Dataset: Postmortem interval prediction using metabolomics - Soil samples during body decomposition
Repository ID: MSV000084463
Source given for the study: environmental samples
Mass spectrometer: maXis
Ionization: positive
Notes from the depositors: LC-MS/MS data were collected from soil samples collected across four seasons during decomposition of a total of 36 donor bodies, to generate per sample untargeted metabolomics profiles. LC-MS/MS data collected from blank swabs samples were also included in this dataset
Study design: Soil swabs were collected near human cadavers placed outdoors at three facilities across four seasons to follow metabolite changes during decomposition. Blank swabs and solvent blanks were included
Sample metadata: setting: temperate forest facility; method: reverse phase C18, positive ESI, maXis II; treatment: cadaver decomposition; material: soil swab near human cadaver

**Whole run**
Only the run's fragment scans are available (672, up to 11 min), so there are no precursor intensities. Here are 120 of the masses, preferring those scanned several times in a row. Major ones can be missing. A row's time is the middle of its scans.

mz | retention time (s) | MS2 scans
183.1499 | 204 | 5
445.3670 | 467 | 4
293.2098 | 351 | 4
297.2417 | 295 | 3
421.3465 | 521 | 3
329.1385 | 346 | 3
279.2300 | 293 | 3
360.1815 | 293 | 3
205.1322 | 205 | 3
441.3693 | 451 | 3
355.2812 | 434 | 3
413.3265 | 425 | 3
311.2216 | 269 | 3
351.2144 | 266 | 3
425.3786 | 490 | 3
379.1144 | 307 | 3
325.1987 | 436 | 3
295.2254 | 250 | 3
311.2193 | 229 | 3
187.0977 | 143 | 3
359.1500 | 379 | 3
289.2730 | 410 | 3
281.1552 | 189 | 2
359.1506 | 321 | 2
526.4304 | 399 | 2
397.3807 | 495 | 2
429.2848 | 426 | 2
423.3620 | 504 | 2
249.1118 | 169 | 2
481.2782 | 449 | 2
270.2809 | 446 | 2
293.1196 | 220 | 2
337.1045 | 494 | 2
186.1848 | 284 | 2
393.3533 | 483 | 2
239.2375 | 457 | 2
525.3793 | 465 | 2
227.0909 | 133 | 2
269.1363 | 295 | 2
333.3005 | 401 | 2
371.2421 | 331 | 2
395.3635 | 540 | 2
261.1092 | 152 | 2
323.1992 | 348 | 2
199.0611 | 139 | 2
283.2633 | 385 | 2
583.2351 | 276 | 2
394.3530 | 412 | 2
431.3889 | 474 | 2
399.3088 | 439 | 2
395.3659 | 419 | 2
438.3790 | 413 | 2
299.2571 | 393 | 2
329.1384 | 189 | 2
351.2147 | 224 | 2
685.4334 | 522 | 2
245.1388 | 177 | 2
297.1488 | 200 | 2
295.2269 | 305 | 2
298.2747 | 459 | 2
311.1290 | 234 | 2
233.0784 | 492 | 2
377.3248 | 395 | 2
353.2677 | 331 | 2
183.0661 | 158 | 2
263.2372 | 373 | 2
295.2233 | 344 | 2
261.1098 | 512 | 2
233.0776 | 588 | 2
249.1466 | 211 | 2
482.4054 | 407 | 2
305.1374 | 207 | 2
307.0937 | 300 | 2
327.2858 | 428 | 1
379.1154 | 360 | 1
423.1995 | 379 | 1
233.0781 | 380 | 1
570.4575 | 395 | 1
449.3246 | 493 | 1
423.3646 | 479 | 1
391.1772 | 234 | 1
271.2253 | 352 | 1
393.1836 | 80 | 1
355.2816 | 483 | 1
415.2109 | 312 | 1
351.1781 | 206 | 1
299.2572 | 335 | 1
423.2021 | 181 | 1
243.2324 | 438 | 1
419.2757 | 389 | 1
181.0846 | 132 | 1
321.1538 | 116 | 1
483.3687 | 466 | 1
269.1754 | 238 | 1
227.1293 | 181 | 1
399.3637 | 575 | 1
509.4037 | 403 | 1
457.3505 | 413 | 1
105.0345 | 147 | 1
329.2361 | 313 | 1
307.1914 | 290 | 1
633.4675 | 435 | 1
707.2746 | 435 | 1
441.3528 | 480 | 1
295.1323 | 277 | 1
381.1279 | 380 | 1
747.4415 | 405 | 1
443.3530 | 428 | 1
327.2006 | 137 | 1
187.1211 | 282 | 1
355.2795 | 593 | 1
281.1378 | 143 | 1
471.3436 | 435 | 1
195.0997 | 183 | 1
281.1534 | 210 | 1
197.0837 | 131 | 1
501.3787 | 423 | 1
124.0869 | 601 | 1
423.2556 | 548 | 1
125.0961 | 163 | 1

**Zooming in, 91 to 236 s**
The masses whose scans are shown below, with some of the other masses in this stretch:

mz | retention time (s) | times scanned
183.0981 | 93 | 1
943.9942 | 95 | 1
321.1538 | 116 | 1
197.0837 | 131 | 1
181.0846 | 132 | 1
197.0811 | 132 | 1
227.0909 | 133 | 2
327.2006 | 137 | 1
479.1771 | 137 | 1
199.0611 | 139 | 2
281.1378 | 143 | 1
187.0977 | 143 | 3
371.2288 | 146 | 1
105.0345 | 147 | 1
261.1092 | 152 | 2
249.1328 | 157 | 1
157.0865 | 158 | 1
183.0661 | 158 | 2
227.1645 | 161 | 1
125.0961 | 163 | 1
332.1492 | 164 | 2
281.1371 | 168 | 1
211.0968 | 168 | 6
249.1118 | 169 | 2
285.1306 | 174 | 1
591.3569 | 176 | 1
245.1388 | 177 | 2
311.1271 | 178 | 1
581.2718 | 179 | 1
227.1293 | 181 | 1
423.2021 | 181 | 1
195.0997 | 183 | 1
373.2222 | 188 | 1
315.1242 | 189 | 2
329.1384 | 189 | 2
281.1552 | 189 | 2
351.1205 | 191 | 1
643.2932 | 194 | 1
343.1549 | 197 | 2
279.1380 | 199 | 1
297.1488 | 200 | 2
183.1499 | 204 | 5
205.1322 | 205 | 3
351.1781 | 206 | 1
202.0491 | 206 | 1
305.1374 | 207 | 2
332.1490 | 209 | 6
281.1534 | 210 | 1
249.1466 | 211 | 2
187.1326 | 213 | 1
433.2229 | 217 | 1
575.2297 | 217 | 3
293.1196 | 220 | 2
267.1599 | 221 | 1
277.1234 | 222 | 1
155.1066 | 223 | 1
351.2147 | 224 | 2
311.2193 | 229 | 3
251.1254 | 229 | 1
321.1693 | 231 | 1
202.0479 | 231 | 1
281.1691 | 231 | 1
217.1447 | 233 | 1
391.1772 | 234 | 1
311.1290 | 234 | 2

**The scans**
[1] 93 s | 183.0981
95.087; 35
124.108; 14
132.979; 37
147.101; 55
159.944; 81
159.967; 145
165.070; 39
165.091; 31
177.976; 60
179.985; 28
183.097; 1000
Reads as inorganic or metal-containing ion. This scan alone may not settle the call. Estimated probability 0.77.

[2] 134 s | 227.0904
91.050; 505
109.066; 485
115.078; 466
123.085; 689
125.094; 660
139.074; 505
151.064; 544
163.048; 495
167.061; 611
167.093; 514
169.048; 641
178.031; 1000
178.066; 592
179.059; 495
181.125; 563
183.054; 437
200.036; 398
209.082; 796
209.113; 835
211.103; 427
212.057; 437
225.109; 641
Tentative composition C11H15O5+. This scan alone may not settle the call. Much of the strong signal is not assigned to this ion.

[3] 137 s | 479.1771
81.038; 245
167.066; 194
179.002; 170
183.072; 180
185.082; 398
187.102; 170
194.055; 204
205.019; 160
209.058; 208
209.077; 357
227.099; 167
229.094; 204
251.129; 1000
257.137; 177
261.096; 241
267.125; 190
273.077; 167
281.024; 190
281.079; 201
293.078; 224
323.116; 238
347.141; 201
Ion formula C20H31O13+; adduct and structure open. This scan alone may not settle the call.

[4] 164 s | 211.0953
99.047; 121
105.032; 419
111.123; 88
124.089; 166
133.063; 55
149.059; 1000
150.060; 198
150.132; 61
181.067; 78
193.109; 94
Likely 2-(2-Hydroxyethoxy)ethyl benzoate, O=C(OCCOCCO)c1ccccc1 (C11H14O4, [M+H]+). Estimated probability 0.73. Likely class: Benzene and substituted derivatives.
Ranked candidates for C11H14O4 [M+H]+:
- 2-(2-Hydroxyethoxy)ethyl benzoate, O=C(OCCOCCO)c1ccccc1 0.73
- not listed 0.27
Peaks:
- m/z 149.059 C9H9O2+ (C2H6O2 lost)
- m/z 133.063 C9H9O+ (C2H6O3 lost)
- m/z 105.032 C7H5O+ benzoyl

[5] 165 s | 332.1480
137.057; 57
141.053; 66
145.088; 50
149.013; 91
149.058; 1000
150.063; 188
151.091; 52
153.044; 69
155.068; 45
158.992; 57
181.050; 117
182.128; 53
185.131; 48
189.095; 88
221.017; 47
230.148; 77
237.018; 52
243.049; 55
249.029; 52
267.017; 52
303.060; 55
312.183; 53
Tentative composition C18H22NO5+. This scan alone may not settle the call. Much of the strong signal is not assigned to this ion.

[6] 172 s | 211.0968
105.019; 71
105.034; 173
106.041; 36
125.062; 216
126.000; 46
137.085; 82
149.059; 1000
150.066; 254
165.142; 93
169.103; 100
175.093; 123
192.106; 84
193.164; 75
Likely 2-(2-Hydroxyethoxy)ethyl benzoate, O=C(OCCOCCO)c1ccccc1 (C11H14O4, [M+H]+). Estimated probability 0.77. Likely class: Benzene and substituted derivatives. This scan alone may not settle the call.
Ranked candidates for C11H14O4 [M+H]+:
- 2-(2-Hydroxyethoxy)ethyl benzoate, O=C(OCCOCCO)c1ccccc1 0.77
- not listed 0.23
Peaks:
- m/z 149.059 C9H9O2+ (C2H6O2 lost)
- m/z 105.034 C7H5O+ benzoyl
- m/z 105.019 C3H5O4+ (C8H10 lost)

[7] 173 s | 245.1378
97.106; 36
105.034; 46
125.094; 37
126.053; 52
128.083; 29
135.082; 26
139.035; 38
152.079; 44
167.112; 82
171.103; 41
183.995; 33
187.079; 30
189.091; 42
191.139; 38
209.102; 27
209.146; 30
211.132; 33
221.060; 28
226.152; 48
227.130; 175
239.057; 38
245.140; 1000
Ion formula C12H21O5+; adduct and structure open. This scan alone may not settle the call.

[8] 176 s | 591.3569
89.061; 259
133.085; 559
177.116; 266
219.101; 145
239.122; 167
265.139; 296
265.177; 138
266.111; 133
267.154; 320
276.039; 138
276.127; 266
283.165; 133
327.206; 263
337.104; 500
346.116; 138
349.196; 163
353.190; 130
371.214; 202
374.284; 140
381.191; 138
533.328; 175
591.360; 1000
Tentative composition C26H55O14+. This scan alone may not settle the call. Much of the strong signal is not assigned to this ion.

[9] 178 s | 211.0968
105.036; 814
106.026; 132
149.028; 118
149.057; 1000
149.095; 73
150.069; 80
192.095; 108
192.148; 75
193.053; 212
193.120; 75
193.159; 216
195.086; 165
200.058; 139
Ion formula C11H15O4+; adduct and structure open. This scan alone may not settle the call. Much of the strong signal is not assigned to this ion.

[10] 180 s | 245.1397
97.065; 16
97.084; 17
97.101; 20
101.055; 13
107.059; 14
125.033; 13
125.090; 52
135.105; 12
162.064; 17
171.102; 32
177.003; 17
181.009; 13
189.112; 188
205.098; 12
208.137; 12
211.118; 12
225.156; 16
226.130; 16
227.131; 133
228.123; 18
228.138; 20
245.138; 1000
Tentative composition C12H21O5+. This scan alone may not settle the call. Estimated probability 0.72.
Peaks:
- m/z 245.138 C12H21O5+ precursor
- m/z 189.112 C9H17O4+ (C3H4O lost)
- m/z 171.102 C9H15O3+ (C3H6O2 lost)
- m/z 97.101 C7H13+ (C5H8O5 lost)
- m/z 97.065 C6H9O+ (C6H12O4 lost)

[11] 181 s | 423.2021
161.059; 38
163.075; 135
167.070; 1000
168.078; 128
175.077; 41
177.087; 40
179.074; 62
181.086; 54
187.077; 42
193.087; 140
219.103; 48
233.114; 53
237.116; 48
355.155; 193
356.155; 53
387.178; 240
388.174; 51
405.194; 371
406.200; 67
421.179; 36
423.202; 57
Tentatively 5,5'-Dimethoxysecoisolariciresinol, COc1cc(CC(CO)C(CO)Cc2cc(OC)c(O)c(OC)c2)cc(OC)c1O (C22H30O8, [M+H]+). Estimated probability 0.57. Likely class: Dibenzylbutane lignans.
Ranked candidates for C22H30O8 [M+H]+:
- 5,5'-Dimethoxysecoisolariciresinol, COc1cc(CC(CO)C(CO)Cc2cc(OC)c(O)c(OC)c2)cc(OC)c1O 0.57
- not listed 0.43
Peaks:
- m/z 423.202 C22H31O8+ precursor
- m/z 405.194 C22H29O7+ (H2O lost)
- m/z 387.178 C22H27O6+ (2 H2O lost)
- m/z 355.155 C21H23O5+
- m/z 233.114 C14H17O3+ (C8H14O5 lost)
- m/z 219.103 C13H15O3+
- m/z 193.087 C11H13O3+
- m/z 187.077 C12H11O2+
- m/z 181.086 C10H13O3+
- m/z 175.077 C11H11O2+
- m/z 167.070 C9H11O3+
- m/z 163.075 C10H11O2+

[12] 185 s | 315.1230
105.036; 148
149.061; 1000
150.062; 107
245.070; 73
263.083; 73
Likely Diethylene glycol dibenzoate, O=C(OCCOCCOC(=O)c1ccccc1)c1ccccc1 (C18H18O5, [M+H]+). Estimated probability 0.85.
Ranked candidates for C18H18O5 [M+H]+:
- Diethylene glycol dibenzoate, O=C(OCCOCCOC(=O)c1ccccc1)c1ccccc1 0.85
- not listed 0.15
Peaks:
- m/z 149.061 C9H9O2+ (C9H10O3 lost)

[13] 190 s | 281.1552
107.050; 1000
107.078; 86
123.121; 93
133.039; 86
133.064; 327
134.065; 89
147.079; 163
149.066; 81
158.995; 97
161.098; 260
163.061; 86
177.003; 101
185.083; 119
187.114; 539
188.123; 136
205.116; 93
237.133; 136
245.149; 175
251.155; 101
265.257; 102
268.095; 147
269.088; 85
Candidate ion formulas, none certain: C16H25O2S+ 0.16.

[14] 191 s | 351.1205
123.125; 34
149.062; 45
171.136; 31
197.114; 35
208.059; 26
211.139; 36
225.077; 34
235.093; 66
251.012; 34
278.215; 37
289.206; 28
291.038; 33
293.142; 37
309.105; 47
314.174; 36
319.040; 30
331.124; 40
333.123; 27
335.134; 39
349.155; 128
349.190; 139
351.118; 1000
Ion formula C19H20NaO5+; adduct and structure open. Another ion of the same compound would help confirm this.

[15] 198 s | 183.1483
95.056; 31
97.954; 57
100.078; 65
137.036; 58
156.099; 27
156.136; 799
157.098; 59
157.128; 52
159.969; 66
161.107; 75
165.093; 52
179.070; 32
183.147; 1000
Ion formula C10H19N2O+; adduct and structure open. This scan alone may not settle the call.

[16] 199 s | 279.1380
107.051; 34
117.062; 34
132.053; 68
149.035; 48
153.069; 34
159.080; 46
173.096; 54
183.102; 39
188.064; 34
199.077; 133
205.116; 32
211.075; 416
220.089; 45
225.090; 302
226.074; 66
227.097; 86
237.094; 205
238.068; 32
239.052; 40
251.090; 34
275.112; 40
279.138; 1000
Tentative composition C19H19O2+. Estimated probability 0.57.
Peaks:
- m/z 279.138 C19H19O2+ precursor
- m/z 225.090 C15H13O2+ (C4H6 lost)
- m/z 211.075 C14H11O2+ (C5H8 lost)
- m/z 199.077 C13H11O2+ (C6H8 lost)
- m/z 173.096 C12H13O+ (C7H6O lost)
- m/z 159.080 C11H11O+ (C8H8O lost)
- m/z 153.069 C12H9+ (C7H10O2 lost)
- m/z 107.051 C7H7O+ (C12H12O lost)

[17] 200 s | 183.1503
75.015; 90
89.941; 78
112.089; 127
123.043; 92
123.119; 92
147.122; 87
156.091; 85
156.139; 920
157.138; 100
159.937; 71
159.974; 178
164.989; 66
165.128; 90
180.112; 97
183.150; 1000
Ion C10H19N2O+, likely [M+H]+ of C10H18N2O; structure open. This scan alone may not settle the call. Estimated probability 0.75.
Peaks:
- m/z 183.150 C10H19N2O+ precursor
- m/z 156.139 C9H18NO+ (HCN lost)

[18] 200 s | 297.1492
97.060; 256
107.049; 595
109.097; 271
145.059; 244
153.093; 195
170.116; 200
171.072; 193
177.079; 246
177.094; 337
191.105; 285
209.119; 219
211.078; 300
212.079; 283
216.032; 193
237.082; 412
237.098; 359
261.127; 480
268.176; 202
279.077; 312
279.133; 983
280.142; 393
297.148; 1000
Ion formula C19H21O3+; adduct and structure open. This scan alone may not settle the call. Much of the strong signal is not assigned to this ion.

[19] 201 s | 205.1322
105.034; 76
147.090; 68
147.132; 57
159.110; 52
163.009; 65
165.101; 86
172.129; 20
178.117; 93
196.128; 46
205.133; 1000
Comes out with scan 17, and the two masses fit one molecule, C10H18N2O, as [M+H]+ there and [M+Na]+ here. The ion is then C10H18N2NaO+.

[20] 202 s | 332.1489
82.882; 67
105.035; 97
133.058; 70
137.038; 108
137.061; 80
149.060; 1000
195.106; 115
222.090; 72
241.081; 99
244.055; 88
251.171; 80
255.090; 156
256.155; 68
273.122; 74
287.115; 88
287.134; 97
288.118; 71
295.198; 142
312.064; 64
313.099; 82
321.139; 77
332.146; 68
Tentative composition C18H22NO5+. Estimated probability 0.54.
Ranked candidates for C18H18O5 [M+NH4]+:
- Diethylene glycol dibenzoate, O=C(OCCOCCOC(=O)c1ccccc1)c1ccccc1 0.17
- not listed 0.83
Peaks:
- m/z 332.146 C18H22NO5+ precursor
- m/z 222.090 C15H12NO+
- m/z 149.060 C9H9O2+ (C9H13NO3 lost)
- m/z 137.061 C8H9O2+ (C10H13NO3 lost)
- m/z 105.035 C7H5O+

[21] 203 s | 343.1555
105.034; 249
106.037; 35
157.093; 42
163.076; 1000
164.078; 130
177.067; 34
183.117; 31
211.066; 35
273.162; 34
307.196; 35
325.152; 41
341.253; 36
Tentatively Di(propylene glycol) dibenzoate, CC(COCC(C)OC(=O)c1ccccc1)OC(=O)c1ccccc1 or a related isomer (C20H22O5, [M+H]+). This scan alone may not settle the call. Estimated probability 0.69.
Ranked candidates for C20H22O5 [M+H]+:
- Di(propylene glycol) dibenzoate, CC(COCC(C)OC(=O)c1ccccc1)OC(=O)c1ccccc1 0.40
- 2-(2-benzoyloxypropoxy)propyl benzoate, CC(COC(=O)c1ccccc1)OCC(C)OC(=O)c1ccccc1 0.03
- not listed 0.57
Peaks:
- m/z 163.076 C10H11O2+ (C10H12O3 lost)
- m/z 105.034 C7H5O+

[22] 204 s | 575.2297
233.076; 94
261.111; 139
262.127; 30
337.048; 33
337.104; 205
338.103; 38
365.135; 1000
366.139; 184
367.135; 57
Tentative composition C31H36NaO9+. This scan alone may not settle the call. Estimated probability 0.61.
Peaks:
- m/z 233.076 C11H14NaO4+

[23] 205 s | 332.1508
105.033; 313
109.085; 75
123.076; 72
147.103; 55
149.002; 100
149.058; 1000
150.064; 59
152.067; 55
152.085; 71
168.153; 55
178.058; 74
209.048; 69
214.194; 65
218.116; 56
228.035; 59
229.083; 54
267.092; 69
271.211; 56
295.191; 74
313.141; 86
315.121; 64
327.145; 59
Tentative composition C18H22NO5+. This scan alone may not settle the call. Much of the strong signal is not assigned to this ion.

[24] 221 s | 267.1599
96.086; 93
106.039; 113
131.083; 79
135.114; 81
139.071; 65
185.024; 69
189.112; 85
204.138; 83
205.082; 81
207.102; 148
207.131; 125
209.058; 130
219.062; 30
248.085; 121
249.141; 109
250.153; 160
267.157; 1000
Tentative composition C15H23O4+. This scan alone may not settle the call.

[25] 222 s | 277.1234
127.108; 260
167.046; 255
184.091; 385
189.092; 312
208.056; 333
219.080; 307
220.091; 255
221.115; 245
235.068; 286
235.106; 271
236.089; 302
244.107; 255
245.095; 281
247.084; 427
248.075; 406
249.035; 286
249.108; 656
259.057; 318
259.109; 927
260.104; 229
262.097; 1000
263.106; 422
Unknown.

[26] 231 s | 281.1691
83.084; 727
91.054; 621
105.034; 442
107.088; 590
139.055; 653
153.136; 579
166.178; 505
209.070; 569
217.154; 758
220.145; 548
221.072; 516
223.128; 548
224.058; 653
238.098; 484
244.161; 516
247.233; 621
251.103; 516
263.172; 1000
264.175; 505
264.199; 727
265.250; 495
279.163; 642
Tentative composition C14H26NaO4+. Another ion of the same compound would help confirm this. Much of the strong signal is not assigned to this ion.

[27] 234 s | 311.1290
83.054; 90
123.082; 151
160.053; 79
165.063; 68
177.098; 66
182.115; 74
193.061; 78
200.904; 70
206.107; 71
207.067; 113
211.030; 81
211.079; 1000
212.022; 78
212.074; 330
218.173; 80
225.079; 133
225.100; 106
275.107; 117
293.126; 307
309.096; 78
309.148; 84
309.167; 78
Precursor loses 2 H2O to 275.107. Small ions: 123.082 C8H11O+.

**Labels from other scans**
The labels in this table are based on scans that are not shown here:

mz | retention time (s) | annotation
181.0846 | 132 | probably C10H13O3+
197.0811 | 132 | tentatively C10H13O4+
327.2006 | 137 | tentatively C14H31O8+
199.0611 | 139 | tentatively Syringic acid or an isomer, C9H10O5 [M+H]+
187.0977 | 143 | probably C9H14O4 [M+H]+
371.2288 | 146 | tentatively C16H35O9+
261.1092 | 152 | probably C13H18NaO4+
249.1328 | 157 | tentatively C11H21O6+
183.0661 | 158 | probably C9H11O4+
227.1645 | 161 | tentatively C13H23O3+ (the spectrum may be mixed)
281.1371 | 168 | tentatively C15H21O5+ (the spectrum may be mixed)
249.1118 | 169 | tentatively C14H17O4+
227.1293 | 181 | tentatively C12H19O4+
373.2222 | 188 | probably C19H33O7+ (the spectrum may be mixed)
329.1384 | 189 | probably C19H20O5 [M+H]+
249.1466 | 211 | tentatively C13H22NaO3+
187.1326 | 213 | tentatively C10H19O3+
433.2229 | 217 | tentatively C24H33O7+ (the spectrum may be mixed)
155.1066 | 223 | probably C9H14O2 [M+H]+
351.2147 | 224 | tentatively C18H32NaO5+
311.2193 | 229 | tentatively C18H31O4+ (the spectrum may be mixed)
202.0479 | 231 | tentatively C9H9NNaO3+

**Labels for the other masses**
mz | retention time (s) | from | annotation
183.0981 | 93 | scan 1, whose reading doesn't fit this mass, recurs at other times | unknown (perhaps background, or a peak's tail)
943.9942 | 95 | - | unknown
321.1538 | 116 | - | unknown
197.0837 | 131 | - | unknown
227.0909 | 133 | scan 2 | tentatively C11H15O5+ (the spectrum may be mixed)
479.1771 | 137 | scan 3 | probably C20H31O13+
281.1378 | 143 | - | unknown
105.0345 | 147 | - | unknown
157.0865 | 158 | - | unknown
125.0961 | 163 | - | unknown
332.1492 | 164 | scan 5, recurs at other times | tentatively C18H22NO5+ (the spectrum may be mixed) (perhaps background, or a peak's tail)
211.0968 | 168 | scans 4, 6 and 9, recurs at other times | likely 2-(2-Hydroxyethoxy)ethyl benzoate, C11H14O4 [M+H]+, usually a lab contaminant (perhaps background, or a peak's tail)
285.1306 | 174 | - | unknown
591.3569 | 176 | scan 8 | tentatively C26H55O14+ (the spectrum may be mixed)
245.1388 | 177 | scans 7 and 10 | probably C12H21O5+
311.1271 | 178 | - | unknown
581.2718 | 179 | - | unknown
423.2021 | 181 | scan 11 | tentatively 5,5'-Dimethoxysecoisolariciresinol, C22H30O8 [M+H]+
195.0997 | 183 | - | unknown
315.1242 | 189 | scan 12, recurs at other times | likely Diethylene glycol dibenzoate, C18H18O5 [M+H]+, usually a lab contaminant (perhaps background, or a peak's tail)
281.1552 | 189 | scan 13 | unknown
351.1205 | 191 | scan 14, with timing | probably [M+Na]+ of the molecule that gives 329.1384 (C19H20O5)
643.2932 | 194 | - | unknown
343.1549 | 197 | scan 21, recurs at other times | tentatively Di(propylene glycol) dibenzoate or an isomer, C20H22O5 [M+H]+, usually a lab contaminant (perhaps background, or a peak's tail)
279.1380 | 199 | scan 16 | tentatively C19H19O2+
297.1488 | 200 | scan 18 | probably C19H21O3+ (the spectrum may be mixed)
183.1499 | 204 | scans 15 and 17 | probably C10H18N2O [M+H]+
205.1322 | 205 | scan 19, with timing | probably [M+Na]+ of the molecule that gives 183.1499 (C10H18N2O)
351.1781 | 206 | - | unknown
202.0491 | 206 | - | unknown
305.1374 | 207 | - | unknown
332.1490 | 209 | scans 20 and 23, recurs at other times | tentatively C18H22NO5+ (perhaps background, or a peak's tail)
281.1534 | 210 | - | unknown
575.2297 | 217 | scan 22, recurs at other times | tentatively C31H36NaO9+ (perhaps background, or a peak's tail)
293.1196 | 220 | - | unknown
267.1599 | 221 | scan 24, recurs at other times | tentatively C15H23O4+ (perhaps background, or a peak's tail)
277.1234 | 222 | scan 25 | unknown
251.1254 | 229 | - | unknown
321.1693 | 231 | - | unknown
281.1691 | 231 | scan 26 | tentatively C14H26NaO4+ (the spectrum may be mixed)
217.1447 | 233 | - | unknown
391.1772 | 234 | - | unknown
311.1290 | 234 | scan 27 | unknown

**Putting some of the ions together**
- At 189 s, 2 masses probably come from one molecule, C19H20O5: 329.1384 [M+H]+ and 351.1205 [M+Na]+.
- At 204 s, 2 masses probably come from one molecule, C10H18N2O: 183.1499 [M+H]+ and 205.1322 [M+Na]+.